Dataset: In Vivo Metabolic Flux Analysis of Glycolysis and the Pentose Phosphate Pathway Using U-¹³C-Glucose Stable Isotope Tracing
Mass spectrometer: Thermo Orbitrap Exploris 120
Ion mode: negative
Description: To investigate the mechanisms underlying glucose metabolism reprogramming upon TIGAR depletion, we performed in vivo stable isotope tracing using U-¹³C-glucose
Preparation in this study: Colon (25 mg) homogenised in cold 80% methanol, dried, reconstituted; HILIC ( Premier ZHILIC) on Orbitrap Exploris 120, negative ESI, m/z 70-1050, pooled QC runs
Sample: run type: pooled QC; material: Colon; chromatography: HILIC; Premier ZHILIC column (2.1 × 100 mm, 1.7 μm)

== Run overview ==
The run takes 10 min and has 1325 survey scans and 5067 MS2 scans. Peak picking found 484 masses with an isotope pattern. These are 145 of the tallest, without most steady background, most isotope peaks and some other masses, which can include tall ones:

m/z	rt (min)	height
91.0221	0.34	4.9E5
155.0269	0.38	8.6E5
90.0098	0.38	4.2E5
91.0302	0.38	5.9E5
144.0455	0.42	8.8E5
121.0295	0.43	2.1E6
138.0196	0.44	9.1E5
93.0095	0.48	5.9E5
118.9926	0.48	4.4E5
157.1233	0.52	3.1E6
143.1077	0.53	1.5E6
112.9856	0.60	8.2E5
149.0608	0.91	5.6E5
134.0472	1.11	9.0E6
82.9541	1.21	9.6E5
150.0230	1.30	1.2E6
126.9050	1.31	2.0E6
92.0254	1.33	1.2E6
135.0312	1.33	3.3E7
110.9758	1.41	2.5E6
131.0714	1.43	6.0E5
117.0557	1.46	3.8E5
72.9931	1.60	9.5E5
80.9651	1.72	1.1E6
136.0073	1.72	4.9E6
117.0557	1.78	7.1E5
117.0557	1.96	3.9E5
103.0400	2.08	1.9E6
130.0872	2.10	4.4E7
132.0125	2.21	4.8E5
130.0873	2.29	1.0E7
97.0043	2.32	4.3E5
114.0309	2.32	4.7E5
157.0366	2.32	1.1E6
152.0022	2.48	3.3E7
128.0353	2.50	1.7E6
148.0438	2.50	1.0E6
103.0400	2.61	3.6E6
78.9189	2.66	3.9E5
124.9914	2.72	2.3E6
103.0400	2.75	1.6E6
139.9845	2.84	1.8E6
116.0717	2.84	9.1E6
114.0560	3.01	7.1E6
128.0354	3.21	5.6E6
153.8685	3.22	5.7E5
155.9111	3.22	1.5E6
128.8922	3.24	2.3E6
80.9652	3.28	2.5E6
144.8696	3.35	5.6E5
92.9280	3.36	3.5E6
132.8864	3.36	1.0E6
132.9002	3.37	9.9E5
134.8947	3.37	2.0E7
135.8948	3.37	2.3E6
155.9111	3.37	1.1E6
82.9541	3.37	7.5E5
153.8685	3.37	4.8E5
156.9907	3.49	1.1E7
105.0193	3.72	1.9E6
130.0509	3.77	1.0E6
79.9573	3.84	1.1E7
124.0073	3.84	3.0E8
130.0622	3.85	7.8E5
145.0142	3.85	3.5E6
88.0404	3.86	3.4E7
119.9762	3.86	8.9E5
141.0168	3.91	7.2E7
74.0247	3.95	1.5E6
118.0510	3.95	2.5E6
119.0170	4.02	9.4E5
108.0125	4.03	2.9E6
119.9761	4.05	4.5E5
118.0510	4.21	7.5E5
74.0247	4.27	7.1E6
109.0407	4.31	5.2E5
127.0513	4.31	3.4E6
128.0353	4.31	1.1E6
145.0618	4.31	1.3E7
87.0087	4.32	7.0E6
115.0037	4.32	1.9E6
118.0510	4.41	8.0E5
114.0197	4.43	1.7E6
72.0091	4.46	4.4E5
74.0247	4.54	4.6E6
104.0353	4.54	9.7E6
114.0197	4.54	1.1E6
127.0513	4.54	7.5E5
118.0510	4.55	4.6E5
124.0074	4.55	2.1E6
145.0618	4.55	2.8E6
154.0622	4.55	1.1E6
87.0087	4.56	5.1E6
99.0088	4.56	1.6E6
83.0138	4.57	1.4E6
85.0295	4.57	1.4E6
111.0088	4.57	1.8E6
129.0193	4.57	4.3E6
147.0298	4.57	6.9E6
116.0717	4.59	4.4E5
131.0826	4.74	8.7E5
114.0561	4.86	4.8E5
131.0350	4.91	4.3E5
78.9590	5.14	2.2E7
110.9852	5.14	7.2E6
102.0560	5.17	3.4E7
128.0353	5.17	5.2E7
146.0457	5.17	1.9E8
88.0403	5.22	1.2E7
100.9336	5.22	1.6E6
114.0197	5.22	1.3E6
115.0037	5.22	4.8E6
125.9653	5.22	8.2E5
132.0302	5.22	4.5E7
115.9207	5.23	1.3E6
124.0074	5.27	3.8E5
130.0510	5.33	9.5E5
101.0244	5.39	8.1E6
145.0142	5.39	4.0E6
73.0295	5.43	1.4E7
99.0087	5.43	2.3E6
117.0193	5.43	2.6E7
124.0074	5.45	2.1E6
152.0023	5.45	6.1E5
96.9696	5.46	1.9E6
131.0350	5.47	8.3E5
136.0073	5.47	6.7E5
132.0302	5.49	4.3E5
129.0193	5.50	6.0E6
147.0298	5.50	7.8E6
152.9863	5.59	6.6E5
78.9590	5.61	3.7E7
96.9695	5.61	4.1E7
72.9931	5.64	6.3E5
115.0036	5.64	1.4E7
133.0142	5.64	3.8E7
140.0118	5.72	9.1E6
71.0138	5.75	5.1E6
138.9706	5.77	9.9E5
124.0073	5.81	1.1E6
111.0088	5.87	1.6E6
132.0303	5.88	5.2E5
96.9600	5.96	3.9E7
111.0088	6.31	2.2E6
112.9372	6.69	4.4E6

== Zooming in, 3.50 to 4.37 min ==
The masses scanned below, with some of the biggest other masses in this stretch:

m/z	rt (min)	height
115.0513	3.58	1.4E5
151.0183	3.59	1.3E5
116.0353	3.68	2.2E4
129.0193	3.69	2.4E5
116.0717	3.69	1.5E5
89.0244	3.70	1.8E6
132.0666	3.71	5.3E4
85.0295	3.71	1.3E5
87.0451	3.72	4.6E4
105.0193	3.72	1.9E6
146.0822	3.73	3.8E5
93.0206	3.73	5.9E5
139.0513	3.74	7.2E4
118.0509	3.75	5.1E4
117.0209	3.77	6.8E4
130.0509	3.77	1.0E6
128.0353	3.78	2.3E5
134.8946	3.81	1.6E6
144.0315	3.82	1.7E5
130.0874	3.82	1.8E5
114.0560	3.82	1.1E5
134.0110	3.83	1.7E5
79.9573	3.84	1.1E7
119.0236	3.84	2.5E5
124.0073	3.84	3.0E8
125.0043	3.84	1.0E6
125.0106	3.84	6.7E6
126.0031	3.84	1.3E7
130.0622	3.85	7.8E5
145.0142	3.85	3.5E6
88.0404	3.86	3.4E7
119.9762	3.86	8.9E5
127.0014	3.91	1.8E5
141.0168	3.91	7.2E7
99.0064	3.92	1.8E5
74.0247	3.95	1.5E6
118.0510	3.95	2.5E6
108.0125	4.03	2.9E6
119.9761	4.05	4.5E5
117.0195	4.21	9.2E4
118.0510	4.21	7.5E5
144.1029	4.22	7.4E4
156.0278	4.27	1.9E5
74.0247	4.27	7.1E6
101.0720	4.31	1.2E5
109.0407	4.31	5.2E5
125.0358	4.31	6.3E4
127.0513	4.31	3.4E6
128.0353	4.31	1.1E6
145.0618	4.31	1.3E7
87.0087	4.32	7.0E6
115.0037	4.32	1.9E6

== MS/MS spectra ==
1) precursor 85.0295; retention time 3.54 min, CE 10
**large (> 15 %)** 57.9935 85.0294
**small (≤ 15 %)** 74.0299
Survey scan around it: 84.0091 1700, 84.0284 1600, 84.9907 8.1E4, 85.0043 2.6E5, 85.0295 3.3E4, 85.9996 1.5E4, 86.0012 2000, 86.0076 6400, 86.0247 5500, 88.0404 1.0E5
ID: Composition C4H5O2-; not identified further. A better scan would help confirm this. The spectrum may be mixed.

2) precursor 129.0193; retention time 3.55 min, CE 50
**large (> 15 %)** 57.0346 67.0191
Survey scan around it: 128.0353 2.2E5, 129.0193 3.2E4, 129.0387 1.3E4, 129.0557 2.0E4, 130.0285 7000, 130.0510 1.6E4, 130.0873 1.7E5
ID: Composition C5H5O4-; not identified further. The spectrum may be mixed.
Assigned peaks:
m/z 57.0346 C3H5O- (C2O3 lost)
m/z 67.0191 C4H3O- (CH2O3 lost)

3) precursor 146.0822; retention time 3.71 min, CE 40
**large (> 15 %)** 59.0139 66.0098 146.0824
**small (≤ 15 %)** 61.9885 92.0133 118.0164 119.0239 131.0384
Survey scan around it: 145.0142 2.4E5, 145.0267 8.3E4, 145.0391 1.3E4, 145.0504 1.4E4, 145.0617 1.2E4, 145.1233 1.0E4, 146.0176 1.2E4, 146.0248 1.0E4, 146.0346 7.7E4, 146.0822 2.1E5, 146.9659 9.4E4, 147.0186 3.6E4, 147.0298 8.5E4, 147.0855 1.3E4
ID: Likely formula C6H13NO3 ([M-H]-, ion C6H12NO3-).
Assigned peaks:
m/z 59.0139 C2H3O2- (C4H9NO lost)
m/z 146.0824 C6H12NO3- (precursor)

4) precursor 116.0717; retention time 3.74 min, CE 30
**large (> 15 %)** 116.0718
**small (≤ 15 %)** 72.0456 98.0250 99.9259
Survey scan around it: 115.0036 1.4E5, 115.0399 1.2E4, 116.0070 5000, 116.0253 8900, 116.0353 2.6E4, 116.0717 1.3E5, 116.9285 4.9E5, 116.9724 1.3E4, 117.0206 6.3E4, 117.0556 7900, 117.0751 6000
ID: Likely formula C5H11NO2 ([M-H]-, ion C5H10NO2-).

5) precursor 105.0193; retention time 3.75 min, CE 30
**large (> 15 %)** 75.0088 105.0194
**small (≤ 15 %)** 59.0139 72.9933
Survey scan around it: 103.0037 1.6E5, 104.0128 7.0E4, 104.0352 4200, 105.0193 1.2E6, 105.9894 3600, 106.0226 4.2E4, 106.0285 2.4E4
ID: Composition C3H5O4-; not identified further.
Assigned peaks:
m/z 59.0139 C2H3O2- (CH2O2 lost)
m/z 72.9933 C2HO3- (CH4O lost)
m/z 75.0088 C2H3O3- (CH2O lost)
m/z 105.0194 C3H5O4- (precursor)

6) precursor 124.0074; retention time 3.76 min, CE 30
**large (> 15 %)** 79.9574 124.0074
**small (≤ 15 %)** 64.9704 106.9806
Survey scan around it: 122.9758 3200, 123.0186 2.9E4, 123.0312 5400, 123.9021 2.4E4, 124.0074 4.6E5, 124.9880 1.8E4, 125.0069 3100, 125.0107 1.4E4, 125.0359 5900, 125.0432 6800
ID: Likely Taurine, NCCS(=O)(=O)O (C2H7NO3S, [M-H]-). Likely class: Organic sulfonic acids and derivatives.
Structure candidates for C2H7NO3S [M-H]-, most likely first:
Taurine, NCCS(=O)(=O)O (77%)
none of these (23%)

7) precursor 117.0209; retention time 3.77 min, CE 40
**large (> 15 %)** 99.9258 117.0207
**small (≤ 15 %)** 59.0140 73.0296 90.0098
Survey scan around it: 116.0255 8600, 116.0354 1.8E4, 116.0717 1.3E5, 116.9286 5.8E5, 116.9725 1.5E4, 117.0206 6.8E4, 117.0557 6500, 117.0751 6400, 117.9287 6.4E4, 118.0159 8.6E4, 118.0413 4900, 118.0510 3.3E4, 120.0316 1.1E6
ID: Likely inorganic or metal-containing ion. The spectrum may be mixed.

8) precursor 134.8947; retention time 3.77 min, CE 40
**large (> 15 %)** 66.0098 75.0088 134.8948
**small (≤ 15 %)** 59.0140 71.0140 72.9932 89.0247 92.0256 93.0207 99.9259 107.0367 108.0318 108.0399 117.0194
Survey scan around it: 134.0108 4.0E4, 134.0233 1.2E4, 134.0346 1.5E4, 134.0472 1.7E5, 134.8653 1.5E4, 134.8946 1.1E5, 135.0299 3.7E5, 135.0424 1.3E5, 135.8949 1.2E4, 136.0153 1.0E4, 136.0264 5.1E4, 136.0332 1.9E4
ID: No confident formula. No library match. The spectrum may be mixed.

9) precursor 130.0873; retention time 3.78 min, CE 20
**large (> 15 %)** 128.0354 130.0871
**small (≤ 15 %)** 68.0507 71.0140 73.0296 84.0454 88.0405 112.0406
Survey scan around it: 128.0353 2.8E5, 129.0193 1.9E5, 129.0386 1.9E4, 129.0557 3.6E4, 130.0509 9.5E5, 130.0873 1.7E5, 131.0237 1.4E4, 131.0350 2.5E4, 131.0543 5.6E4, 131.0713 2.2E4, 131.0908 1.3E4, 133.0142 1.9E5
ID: Composition C6H12NO2-; not identified further. The spectrum may be mixed.

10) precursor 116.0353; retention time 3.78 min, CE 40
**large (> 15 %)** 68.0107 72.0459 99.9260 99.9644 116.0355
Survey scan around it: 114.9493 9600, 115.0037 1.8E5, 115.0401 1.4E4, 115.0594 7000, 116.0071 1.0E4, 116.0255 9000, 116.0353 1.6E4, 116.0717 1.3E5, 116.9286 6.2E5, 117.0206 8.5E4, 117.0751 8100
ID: Tentative composition C4H6NO3-. The spectrum may be mixed.

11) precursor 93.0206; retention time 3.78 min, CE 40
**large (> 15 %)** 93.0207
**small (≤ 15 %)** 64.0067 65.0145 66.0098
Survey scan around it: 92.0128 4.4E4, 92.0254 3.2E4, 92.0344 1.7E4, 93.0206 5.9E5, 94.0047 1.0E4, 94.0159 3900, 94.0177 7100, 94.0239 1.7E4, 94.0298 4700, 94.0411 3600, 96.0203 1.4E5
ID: Likely formula C3H2N4 ([M-H]-, ion C3HN4-).

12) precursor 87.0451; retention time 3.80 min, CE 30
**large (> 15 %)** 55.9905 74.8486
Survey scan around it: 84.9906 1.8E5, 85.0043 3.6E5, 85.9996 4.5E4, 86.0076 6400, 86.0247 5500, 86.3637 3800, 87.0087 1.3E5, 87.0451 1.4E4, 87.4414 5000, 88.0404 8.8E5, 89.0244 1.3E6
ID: Composition C4H7O2-; not identified further. Possibly formed in the source. The spectrum may be mixed.

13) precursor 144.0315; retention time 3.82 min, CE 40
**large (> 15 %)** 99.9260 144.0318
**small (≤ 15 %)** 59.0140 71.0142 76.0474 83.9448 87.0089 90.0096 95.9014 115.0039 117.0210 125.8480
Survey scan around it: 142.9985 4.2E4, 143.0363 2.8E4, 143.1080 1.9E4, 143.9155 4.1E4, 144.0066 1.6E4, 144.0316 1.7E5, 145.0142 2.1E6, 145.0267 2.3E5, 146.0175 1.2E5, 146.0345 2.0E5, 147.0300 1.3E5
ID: Neutral losses: HCN to 117.0210. Low-mass fragments fit 115.0039 C4H3O4-, 87.0089 C3H3O3-, 71.0142 C3H3O2-, 59.0140 C2H3O2-. No confident formula. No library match.

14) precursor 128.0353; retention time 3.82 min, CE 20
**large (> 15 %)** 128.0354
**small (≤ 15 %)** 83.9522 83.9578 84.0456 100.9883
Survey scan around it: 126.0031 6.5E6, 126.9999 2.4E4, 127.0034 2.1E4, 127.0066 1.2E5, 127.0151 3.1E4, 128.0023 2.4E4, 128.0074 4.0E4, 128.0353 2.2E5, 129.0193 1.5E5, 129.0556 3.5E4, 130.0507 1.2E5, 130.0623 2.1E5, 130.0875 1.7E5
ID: Composition C5H6NO3-; not identified further.

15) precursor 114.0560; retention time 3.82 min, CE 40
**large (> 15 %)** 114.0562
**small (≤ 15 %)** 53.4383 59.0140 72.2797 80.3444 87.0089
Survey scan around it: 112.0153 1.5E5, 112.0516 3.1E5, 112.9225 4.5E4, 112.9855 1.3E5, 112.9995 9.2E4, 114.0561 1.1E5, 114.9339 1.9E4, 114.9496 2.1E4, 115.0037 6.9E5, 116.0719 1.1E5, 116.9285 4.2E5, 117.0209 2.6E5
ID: Tentative composition C5H8NO2-. A better scan would help confirm this.

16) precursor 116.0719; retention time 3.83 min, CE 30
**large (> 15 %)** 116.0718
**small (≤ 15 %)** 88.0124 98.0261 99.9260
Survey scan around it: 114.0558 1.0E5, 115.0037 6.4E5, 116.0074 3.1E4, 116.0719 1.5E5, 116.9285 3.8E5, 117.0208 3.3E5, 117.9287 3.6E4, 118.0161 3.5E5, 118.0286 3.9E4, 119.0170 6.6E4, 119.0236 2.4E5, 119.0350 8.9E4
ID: Composition C5H10NO2-; not identified further. A better scan would help confirm this.

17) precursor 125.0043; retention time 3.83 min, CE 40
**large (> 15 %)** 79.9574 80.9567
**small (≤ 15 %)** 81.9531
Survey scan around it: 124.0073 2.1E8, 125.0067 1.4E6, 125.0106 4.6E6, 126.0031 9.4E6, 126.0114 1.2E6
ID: Likely inorganic or metal-containing ion. The spectrum may be mixed.

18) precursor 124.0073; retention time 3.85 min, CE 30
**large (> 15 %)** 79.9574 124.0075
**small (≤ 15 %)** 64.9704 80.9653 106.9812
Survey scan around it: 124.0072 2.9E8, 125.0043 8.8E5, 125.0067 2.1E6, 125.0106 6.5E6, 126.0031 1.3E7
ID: Likely Taurine, NCCS(=O)(=O)O (C2H7NO3S, [M-H]-). Likely class: Organic sulfonic acids and derivatives.
Structure candidates for C2H7NO3S [M-H]-, most likely first:
Taurine, NCCS(=O)(=O)O (77%)
none of these (23%)

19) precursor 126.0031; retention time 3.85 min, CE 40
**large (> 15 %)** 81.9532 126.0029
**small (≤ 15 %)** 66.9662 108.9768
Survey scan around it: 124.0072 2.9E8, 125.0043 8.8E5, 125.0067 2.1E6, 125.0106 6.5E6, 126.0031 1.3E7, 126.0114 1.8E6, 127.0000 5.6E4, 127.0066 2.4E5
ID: Likely inorganic or metal-containing ion.

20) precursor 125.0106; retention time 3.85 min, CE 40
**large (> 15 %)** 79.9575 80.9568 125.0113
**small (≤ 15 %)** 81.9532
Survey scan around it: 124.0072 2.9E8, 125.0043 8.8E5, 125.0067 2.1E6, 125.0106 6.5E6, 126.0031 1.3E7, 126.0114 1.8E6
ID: Taurine, NCCS(=O)(=O)O; C2H7NO3S, [M-H]-. No standard was run. Likely class: Organic sulfonic acids and derivatives. What was isolated is the M+1 isotope of that ion.

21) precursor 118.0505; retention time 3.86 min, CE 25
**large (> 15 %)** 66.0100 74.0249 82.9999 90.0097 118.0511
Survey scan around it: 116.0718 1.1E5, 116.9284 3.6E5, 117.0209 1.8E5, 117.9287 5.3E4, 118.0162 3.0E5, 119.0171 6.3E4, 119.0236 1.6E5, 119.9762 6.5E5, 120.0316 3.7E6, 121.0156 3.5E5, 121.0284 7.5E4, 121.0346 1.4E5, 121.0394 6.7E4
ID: Composition C4H8NO3-; not identified further.

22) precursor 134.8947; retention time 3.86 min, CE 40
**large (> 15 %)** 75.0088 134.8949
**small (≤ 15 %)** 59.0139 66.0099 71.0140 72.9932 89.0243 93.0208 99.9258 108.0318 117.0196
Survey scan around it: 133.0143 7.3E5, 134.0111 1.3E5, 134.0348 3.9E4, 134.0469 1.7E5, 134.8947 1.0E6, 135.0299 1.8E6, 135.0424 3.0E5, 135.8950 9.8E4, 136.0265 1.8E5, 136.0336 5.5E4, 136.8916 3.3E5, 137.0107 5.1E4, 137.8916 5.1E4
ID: No confident formula. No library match. The spectrum may be mixed.

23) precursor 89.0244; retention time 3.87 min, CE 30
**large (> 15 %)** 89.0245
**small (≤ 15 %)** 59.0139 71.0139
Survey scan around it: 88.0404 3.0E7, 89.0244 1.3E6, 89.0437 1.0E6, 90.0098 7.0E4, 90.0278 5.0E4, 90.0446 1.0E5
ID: Tentatively Glyceraldehyde, O=CC(O)CO or a related isomer (C3H6O3, [M-H]-).
Assigned peaks:
m/z 59.0139 C2H3O2- (CH2O lost)
m/z 71.0139 C3H3O2- (H2O lost)
m/z 89.0245 C3H5O3- (precursor)

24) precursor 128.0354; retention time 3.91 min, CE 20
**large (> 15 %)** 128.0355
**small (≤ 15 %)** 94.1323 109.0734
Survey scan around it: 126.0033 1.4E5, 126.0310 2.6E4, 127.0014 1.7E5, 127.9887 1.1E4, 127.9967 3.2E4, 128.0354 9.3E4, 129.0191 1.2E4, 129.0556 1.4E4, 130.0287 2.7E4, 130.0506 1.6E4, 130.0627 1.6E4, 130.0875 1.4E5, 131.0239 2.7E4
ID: Composition C5H6NO3-; not identified further. A better scan would help confirm this.

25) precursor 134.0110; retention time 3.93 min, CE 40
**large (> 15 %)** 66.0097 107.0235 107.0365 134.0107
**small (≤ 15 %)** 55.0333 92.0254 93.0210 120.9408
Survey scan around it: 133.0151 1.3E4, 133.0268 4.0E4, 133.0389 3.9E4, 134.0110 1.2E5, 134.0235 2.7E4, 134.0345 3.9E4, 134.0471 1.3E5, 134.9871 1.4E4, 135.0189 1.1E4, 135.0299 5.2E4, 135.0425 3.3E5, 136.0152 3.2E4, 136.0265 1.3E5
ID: No confident formula. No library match. The spectrum may be mixed.

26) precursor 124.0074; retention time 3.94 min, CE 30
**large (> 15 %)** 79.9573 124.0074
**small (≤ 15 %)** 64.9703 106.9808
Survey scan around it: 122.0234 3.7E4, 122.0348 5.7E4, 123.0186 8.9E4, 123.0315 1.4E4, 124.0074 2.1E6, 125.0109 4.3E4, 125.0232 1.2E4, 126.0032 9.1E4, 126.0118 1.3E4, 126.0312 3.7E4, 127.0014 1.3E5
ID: Likely Taurine, NCCS(=O)(=O)O (C2H7NO3S, [M-H]-). Likely class: Organic sulfonic acids and derivatives.
Structure candidates for C2H7NO3S [M-H]-, most likely first:
Taurine, NCCS(=O)(=O)O (77%)
none of these (23%)

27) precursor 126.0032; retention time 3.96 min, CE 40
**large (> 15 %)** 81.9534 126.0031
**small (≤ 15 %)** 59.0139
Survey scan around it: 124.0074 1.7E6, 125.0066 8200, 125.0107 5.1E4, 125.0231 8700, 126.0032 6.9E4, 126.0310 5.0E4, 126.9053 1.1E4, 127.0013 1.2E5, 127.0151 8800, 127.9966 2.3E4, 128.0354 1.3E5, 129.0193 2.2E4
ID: Likely inorganic or metal-containing ion. A better scan would help confirm this.

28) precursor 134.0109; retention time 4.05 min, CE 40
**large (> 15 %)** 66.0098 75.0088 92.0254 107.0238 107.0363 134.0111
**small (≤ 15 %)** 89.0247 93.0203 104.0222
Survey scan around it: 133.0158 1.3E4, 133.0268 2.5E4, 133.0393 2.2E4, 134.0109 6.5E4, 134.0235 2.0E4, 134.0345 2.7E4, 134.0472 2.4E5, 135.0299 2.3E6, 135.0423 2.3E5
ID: Low-mass fragments fit 75.0088 C2H3O3-. No confident formula. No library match. The spectrum may be mixed.

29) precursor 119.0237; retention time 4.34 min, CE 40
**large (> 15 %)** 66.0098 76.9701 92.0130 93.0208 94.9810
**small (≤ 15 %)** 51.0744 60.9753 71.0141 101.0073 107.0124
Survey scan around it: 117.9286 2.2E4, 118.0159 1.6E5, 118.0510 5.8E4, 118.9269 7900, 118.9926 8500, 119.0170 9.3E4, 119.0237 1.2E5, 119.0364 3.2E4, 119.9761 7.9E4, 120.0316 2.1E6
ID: Low-mass fragments fit 71.0141 C3H3O2-. No confident formula. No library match. The spectrum may be mixed.

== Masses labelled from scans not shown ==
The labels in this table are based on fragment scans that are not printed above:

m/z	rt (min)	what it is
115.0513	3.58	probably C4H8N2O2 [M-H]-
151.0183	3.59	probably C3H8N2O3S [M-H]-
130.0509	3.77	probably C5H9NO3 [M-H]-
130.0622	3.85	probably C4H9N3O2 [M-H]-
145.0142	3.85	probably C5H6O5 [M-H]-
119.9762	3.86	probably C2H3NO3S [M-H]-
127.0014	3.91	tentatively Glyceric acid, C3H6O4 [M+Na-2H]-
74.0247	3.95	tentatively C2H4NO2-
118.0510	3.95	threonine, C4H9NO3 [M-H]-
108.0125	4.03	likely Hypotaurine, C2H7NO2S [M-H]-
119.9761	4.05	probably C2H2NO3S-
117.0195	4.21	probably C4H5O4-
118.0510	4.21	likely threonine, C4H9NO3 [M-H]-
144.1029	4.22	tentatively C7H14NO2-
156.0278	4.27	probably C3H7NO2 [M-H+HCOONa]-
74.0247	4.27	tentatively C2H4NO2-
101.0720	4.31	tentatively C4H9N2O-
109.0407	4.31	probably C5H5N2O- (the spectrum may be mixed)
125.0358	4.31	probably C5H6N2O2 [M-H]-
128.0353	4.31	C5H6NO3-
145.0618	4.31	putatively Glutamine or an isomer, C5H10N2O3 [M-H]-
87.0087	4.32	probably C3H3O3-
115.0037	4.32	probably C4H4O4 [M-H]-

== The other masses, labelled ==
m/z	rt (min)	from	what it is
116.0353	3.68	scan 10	tentatively C4H6NO3- (the spectrum may be mixed)
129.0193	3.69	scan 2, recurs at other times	C5H5O4- (the spectrum may be mixed) (perhaps background, or a peak's tail)
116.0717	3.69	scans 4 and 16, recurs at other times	probably C5H11NO2 [M-H]- (perhaps background, or a peak's tail)
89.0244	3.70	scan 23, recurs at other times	tentatively Glyceraldehyde or an isomer, C3H6O3 [M-H]- (perhaps background, or a peak's tail)
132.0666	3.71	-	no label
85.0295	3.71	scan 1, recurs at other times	probably C4H5O2- (the spectrum may be mixed) (perhaps background, or a peak's tail)
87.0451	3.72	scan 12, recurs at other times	probably C4H7O2- (the spectrum may be mixed) (perhaps background, or a peak's tail)
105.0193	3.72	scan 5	C3H5O4-
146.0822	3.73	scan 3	probably C6H13NO3 [M-H]-
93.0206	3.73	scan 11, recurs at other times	probably C3H2N4 [M-H]- (perhaps background, or a peak's tail)
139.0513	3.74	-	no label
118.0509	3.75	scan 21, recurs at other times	probably C4H8NO3- (perhaps background, or a peak's tail)
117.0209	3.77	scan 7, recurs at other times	probably an inorganic or metal-containing ion (perhaps background, or a peak's tail)
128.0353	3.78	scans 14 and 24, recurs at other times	probably C5H6NO3- (perhaps background, or a peak's tail)
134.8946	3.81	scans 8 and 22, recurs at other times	no label (perhaps background, or a peak's tail)
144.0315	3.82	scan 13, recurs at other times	no label (perhaps background, or a peak's tail)
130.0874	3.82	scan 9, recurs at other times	probably C6H12NO2- (the spectrum may be mixed) (perhaps background, or a peak's tail)
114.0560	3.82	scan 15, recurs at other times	tentatively C5H8NO2- (perhaps background, or a peak's tail)
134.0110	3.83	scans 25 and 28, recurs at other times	no label (perhaps background, or a peak's tail)
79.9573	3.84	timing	probably an in-source fragment of the molecule that gives 124.0073 (likely Taurine)
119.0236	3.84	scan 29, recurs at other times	no label (perhaps background, or a peak's tail)
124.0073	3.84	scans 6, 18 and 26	likely Taurine, C2H7NO3S [M-H]-
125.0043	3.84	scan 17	probably an inorganic or metal-containing ion
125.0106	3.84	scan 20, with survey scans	probably an isotope peak of 124.0073
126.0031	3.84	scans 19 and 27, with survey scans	probably an isotope peak of 124.0073
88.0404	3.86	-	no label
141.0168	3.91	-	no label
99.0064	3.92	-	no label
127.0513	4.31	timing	probably [M-H-H2O]- of the molecule that gives 145.0618 (putatively Glutamine or an isomer)

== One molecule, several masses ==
- At 3.84 min, 2 masses probably come from one molecule, likely Taurine (C2H7NO3S): 124.0073 [M-H]- and 79.9573 fragment.
- At 4.31 min, 2 masses probably come from one molecule, putatively Glutamine or an isomer (C5H10N2O3): 145.0618 [M-H]- and 127.0513 [M-H-H2O]-.